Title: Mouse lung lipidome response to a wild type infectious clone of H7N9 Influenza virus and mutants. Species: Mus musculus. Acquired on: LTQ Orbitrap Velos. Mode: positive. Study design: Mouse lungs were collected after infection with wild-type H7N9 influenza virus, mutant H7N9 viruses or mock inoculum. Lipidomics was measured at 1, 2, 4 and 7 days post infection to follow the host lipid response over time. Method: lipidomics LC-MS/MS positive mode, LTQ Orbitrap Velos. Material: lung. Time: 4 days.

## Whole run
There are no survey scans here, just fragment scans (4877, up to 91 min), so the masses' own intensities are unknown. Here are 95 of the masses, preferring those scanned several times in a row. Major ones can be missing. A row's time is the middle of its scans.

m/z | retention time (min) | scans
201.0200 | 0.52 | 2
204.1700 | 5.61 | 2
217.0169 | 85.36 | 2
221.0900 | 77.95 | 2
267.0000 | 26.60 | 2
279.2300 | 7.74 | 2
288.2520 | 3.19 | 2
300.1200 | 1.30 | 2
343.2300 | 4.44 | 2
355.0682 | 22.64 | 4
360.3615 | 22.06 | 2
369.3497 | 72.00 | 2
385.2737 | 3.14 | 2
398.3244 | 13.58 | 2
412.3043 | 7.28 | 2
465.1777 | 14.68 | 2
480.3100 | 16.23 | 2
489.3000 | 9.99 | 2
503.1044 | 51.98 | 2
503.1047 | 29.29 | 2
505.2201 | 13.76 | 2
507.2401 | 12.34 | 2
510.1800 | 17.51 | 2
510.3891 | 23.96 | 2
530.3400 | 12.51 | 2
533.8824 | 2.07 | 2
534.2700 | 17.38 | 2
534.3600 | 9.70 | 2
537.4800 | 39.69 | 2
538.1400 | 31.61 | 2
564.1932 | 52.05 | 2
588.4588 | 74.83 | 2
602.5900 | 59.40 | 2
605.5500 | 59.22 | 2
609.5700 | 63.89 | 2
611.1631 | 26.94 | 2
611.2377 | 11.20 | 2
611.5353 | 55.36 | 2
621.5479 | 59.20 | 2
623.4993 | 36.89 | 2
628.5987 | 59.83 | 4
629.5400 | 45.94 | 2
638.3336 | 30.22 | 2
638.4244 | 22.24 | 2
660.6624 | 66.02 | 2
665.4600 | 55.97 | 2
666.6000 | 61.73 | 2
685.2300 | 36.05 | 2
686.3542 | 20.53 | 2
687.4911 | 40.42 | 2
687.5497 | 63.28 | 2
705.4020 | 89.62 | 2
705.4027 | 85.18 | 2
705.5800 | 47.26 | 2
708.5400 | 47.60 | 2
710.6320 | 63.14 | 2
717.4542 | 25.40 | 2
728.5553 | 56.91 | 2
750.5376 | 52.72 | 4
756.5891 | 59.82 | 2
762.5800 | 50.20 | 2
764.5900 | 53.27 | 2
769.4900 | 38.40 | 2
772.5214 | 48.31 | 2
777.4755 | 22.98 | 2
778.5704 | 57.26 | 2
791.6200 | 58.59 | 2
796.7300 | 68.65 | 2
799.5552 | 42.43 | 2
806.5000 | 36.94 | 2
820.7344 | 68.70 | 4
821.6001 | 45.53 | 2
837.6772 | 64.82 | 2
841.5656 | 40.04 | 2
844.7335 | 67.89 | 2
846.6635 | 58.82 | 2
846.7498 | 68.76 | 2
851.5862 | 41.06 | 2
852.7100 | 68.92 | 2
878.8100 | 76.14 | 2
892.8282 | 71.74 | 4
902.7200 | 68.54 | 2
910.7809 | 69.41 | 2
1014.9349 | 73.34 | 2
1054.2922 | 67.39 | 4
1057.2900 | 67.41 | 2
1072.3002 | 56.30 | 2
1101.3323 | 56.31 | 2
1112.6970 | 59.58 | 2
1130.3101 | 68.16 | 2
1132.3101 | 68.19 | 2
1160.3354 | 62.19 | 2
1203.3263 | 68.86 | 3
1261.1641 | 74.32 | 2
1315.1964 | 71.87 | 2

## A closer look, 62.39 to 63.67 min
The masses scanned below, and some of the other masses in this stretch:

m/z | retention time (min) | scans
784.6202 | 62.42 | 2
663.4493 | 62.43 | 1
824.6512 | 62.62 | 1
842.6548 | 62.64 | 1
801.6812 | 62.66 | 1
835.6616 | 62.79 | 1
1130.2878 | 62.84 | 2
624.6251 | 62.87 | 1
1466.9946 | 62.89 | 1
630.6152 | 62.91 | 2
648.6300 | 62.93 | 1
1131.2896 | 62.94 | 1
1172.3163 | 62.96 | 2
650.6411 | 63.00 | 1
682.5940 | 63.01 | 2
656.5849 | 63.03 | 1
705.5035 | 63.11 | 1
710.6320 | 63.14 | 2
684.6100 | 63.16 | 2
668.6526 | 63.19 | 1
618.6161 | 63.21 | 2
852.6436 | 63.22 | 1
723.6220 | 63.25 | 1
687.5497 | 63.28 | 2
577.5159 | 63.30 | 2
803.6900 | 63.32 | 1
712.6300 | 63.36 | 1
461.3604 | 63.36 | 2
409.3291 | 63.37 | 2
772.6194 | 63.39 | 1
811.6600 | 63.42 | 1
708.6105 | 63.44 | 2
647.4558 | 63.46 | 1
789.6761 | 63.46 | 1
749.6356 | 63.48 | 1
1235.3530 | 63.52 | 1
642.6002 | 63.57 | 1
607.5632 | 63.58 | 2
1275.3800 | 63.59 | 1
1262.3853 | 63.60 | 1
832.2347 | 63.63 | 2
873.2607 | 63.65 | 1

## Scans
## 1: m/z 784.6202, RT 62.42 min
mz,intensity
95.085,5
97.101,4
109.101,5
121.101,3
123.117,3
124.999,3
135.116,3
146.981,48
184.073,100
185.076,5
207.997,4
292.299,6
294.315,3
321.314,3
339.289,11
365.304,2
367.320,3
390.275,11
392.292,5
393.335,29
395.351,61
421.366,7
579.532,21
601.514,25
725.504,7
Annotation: The ion is C45H87NO7P+. Confidence 0.97.
Assigned peaks: m/z 579.532 C37H71O4+; m/z 421.366 C27H49O3+; m/z 395.351 C25H47O3+; m/z 393.335 C25H45O3+; m/z 390.275 C20H41NO4P+; m/z 339.289 C21H39O3+; m/z 292.299 C20H38N+; m/z 184.073 C5H15NO4P+; m/z 109.101 C8H13+; m/z 95.085 C7H11+

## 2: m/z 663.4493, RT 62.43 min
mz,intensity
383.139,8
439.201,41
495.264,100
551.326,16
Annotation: [M+H]+ of Tris(2,4-di-tert-butylphenyl)phosphate (C42H63O4P); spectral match. CC(C)(C)c1cc(C(C)(C)C)ccc1OP(=O)(Oc1ccc(C(C)(C)C)cc1C(C)(C)C)Oc1ccc(C(C)(C)C)cc1C(C)(C)C No standard was run, so an isomer is possible.
Assigned peaks: m/z 551.326 C34H48O4P+; m/z 495.264 C30H40O4P+; m/z 439.201 C26H32O4P+; m/z 383.139 C22H24O4P+

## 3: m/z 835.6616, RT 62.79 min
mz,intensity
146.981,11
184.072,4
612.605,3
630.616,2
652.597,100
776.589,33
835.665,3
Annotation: Lipid SM 42:2;O2 (C47H93N2O6P, [M+Na]+); chains and positions are not fixed. Confidence 0.94.
Assigned peaks: m/z 835.665 C47H93N2NaO6P+ precursor; m/z 776.589 C44H84NNaO6P+ loss of C3H9N; m/z 146.981 C2H5NaO4P+

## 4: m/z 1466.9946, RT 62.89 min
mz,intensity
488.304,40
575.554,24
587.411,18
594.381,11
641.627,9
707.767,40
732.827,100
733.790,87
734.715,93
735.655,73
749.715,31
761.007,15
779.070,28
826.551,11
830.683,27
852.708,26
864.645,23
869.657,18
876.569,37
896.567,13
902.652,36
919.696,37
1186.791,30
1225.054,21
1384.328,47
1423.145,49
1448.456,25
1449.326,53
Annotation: Ion formula probably C81H146NO17P2+. Some main peaks are unassigned, so the spectrum may be mixed.

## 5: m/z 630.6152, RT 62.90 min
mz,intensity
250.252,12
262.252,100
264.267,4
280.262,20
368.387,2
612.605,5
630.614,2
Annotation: The ion is C42H80NO2+. Confidence 1.00.
Assigned peaks: m/z 630.614 C42H80NO2+ precursor; m/z 612.605 C42H78NO+ loss of H2O; m/z 280.262 C18H34NO+; m/z 262.252 C18H32N+; m/z 250.252 C17H32N+

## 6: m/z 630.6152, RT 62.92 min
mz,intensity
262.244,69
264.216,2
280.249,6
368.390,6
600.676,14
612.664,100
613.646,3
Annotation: The ion is C42H80NO2+. This scan alone may not settle the call. Some main peaks are unassigned, so the spectrum may be mixed.

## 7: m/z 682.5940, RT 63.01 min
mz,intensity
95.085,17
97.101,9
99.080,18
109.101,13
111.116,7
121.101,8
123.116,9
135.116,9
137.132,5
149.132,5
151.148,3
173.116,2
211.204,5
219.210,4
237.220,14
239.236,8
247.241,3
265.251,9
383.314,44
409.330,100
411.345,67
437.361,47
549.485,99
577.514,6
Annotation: Lipid: TG 38:1 (C41H76O6, [M+NH4]+). Only the total of carbons and double bonds is known.
Assigned peaks: m/z 577.514 C37H69O4+; m/z 549.485 C35H65O4+; m/z 437.361 C27H49O4+; m/z 411.345 C25H47O4+; m/z 409.330 C25H45O4+; m/z 383.314 C23H43O4+; m/z 265.251 C18H33O+; m/z 239.236 C16H31O+; m/z 237.220 C16H29O+; m/z 219.210 C16H27+; m/z 211.204 C14H27O+; m/z 149.132 C11H17+; m/z 137.132 C10H17+; m/z 135.116 C10H15+; m/z 123.116 C9H15+; m/z 121.101 C9H13+; m/z 111.116 C8H15+; m/z 109.101 C8H13+; m/z 99.080 C6H11O+; m/z 97.101 C7H13+; m/z 95.085 C7H11+

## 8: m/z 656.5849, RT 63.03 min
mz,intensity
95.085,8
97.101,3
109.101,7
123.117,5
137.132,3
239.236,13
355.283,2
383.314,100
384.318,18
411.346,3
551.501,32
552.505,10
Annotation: By mass alone: 109.101 C8H13+, 95.085 C7H11+.

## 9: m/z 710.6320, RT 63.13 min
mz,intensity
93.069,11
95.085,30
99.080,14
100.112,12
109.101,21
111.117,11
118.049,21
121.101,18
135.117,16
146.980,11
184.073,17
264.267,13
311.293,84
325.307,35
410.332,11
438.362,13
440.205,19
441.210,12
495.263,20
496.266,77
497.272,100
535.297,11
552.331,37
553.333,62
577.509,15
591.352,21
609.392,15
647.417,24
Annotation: By mass alone: 135.117 C10H15+, 121.101 C9H13+, 118.049 C4H8NO3+, 111.117 C8H15+, 109.101 C8H13+, 100.112 C6H14N+, 99.080 C6H11O+, 95.085 C7H11+, 93.069 C7H9+.

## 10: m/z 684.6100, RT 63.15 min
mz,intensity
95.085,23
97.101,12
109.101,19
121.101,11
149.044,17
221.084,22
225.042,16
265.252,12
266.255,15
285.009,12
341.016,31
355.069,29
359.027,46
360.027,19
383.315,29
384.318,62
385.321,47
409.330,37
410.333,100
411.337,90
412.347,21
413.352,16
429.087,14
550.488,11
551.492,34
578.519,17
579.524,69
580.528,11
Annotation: Ion formula probably C41H82NO6+.

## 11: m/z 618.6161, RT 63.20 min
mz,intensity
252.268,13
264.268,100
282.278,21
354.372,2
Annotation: Level 3: Cer 18:1;O2/23:0 | C41H81NO3 | [M+H-H2O]+. Double-bond positions are not determined.
Assigned peaks: m/z 282.278 C18H36NO+; m/z 264.268 C18H34N+; m/z 252.268 C17H34N+

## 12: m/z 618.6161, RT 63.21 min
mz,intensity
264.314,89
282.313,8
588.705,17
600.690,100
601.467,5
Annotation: The ion is C41H80NO2+. This scan alone may not settle the call. Some main peaks are unassigned, so the spectrum may be mixed.

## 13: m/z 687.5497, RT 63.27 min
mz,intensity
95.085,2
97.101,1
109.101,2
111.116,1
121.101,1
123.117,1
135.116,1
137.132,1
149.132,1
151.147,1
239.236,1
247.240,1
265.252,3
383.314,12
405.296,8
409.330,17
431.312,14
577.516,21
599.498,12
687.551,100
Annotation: C41H76NaO6+; most likely C41H76O6 as [M+Na]+. No structure assigned. Confidence 1.00.
Assigned peaks: m/z 687.551 C41H76NaO6+ precursor; m/z 599.498 C37H68NaO4+ loss of C4H8O2; m/z 431.312 C25H44NaO4+; m/z 409.330 C25H45O4+; m/z 405.296 C23H42NaO4+; m/z 383.314 C23H43O4+; m/z 265.252 C18H33O+; m/z 239.236 C16H31O+; m/z 135.116 C10H15+; m/z 123.117 C9H15+; m/z 121.101 C9H13+; m/z 109.101 C8H13+; m/z 97.101 C7H13+; m/z 95.085 C7H11+

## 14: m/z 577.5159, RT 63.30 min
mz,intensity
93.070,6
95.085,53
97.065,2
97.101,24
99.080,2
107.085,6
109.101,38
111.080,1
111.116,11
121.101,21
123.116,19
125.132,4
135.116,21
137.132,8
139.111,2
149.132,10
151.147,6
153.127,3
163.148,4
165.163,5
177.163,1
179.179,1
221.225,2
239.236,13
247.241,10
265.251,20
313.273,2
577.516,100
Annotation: The ion is C37H69O4+. Confidence 1.00.
Assigned peaks: m/z 577.516 C37H69O4+ precursor; m/z 265.251 C18H33O+; m/z 247.241 C18H31+; m/z 239.236 C16H31O+; m/z 221.225 C16H29+; m/z 165.163 C12H21+; m/z 163.148 C12H19+; m/z 153.127 C10H17O+; m/z 151.147 C11H19+; m/z 149.132 C11H17+; m/z 137.132 C10H17+; m/z 135.116 C10H15+; m/z 125.132 C9H17+; m/z 123.116 C9H15+; m/z 121.101 C9H13+; m/z 111.116 C8H15+; m/z 109.101 C8H13+; m/z 107.085 C8H11+; m/z 97.101 C7H13+; m/z 95.085 C7H11+; m/z 93.070 C7H9+

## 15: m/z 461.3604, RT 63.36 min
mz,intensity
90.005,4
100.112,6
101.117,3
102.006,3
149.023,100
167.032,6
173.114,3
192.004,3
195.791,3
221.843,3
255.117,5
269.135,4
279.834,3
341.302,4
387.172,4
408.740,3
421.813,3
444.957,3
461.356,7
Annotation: C29H49O4+; most likely C29H48O4 as [M+H]+. No structure assigned. Confidence 0.89. Class: Benzene and substituted derivatives.
Candidates for C29H48O4 [M+H]+, with the chance of each: 1-O-decyl 2-O-undecyl benzene-1,2-dicarboxylate, CCCCCCCCCCCOC(=O)c1ccccc1C(=O)OCCCCCCCCCC (16%); 2-henicosoxycarbonylbenzoic acid, CCCCCCCCCCCCCCCCCCCCCOC(=O)c1ccccc1C(=O)O (10%); 2-O-heptan-2-yl 1-O-tetradecyl benzene-1,2-dicarboxylate, CCCCCCCCCCCCCCOC(=O)c1ccccc1C(=O)OC(C)CCCCC (3%); something else (71%)
Assigned peaks: m/z 461.356 C29H49O4+ precursor; m/z 341.302 C21H41O3+; m/z 167.032 C8H7O4+; m/z 149.023 C8H5O3+

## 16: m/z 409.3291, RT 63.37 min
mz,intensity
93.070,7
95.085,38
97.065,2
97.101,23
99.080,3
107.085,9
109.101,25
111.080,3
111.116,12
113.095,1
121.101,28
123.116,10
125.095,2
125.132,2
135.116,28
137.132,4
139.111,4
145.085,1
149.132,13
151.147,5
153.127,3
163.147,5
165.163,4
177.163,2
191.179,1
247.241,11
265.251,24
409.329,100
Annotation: The ion is C25H45O4+. Confidence 1.00.
Assigned peaks: m/z 409.329 C25H45O4+ precursor; m/z 265.251 C18H33O+; m/z 247.241 C18H31+; m/z 177.163 C13H21+; m/z 165.163 C12H21+; m/z 163.147 C12H19+; m/z 153.127 C10H17O+; m/z 151.147 C11H19+; m/z 149.132 C11H17+; m/z 139.111 C9H15O+; m/z 137.132 C10H17+; m/z 135.116 C10H15+; m/z 125.132 C9H17+; m/z 125.095 C8H13O+; m/z 123.116 C9H15+; m/z 121.101 C9H13+; m/z 111.116 C8H15+; m/z 111.080 C7H11O+; m/z 109.101 C8H13+; m/z 107.085 C8H11+; m/z 99.080 C6H11O+; m/z 97.101 C7H13+; m/z 97.065 C6H9O+; m/z 95.085 C7H11+; m/z 93.070 C7H9+

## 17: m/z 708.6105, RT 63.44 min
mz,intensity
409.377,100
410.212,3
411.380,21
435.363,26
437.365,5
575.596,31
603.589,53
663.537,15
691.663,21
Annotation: The ion is C43H82NO6+. This scan alone may not settle the call.

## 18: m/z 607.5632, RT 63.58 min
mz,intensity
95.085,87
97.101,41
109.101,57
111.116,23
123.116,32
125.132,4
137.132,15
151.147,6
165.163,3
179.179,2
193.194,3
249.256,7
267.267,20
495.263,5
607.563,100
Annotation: The ion is C39H75O4+. Confidence 1.00. Class: Glycerolipids.
Assigned peaks: m/z 607.563 C39H75O4+ precursor; m/z 267.267 C18H35O+; m/z 249.256 C18H33+; m/z 151.147 C11H19+; m/z 137.132 C10H17+; m/z 125.132 C9H17+; m/z 123.116 C9H15+; m/z 111.116 C8H15+; m/z 109.101 C8H13+; m/z 97.101 C7H13+; m/z 95.085 C7H11+

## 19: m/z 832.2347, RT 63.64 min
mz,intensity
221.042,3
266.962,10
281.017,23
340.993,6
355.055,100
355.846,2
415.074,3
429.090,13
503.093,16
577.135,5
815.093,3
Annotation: Likely siloxane background ion. This scan alone may not settle the call. Confidence 0.93.

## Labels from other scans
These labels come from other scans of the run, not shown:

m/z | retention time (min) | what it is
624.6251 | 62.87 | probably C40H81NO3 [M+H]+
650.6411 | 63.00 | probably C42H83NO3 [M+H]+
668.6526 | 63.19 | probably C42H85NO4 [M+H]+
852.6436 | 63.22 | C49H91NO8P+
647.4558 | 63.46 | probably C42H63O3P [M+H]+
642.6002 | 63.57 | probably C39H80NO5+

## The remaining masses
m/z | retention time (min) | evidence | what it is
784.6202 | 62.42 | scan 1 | C45H87NO7P+
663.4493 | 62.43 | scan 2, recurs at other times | putatively Tris(2,4-di-tert-butylphenyl)phosphate, C42H63O4P [M+H]+, usually a lab contaminant (perhaps background, or a peak's tail)
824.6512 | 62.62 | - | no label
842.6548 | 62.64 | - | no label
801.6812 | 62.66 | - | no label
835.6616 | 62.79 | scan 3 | SM 42:2;O2, C47H93N2O6P [M+Na]+
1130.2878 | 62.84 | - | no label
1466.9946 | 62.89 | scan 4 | tentatively C81H146NO17P2+ (the spectrum may be mixed)
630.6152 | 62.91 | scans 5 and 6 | C42H80NO2+
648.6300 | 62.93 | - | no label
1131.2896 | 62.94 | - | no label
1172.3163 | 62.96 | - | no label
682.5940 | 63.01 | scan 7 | TG 38:1, C41H76O6 [M+NH4]+
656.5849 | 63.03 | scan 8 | no label
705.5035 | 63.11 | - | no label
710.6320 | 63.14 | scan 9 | no label
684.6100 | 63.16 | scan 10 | tentatively C41H82NO6+
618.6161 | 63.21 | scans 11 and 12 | Cer 18:1;O2/23:0, C41H81NO3 [M+H-H2O]+
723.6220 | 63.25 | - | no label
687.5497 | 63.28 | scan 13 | probably C41H76O6 [M+Na]+
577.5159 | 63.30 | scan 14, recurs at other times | C37H69O4+ (perhaps background, or a peak's tail)
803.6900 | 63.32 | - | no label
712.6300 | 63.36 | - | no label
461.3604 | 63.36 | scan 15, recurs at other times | probably C29H48O4 [M+H]+ (perhaps background, or a peak's tail)
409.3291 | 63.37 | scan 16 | C25H45O4+
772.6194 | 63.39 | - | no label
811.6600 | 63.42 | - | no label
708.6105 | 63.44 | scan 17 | probably C43H82NO6+
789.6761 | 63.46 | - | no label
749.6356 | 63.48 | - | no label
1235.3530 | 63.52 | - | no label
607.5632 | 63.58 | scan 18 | C39H75O4+
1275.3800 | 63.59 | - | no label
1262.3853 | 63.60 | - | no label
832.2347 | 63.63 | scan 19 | probably a siloxane background ion
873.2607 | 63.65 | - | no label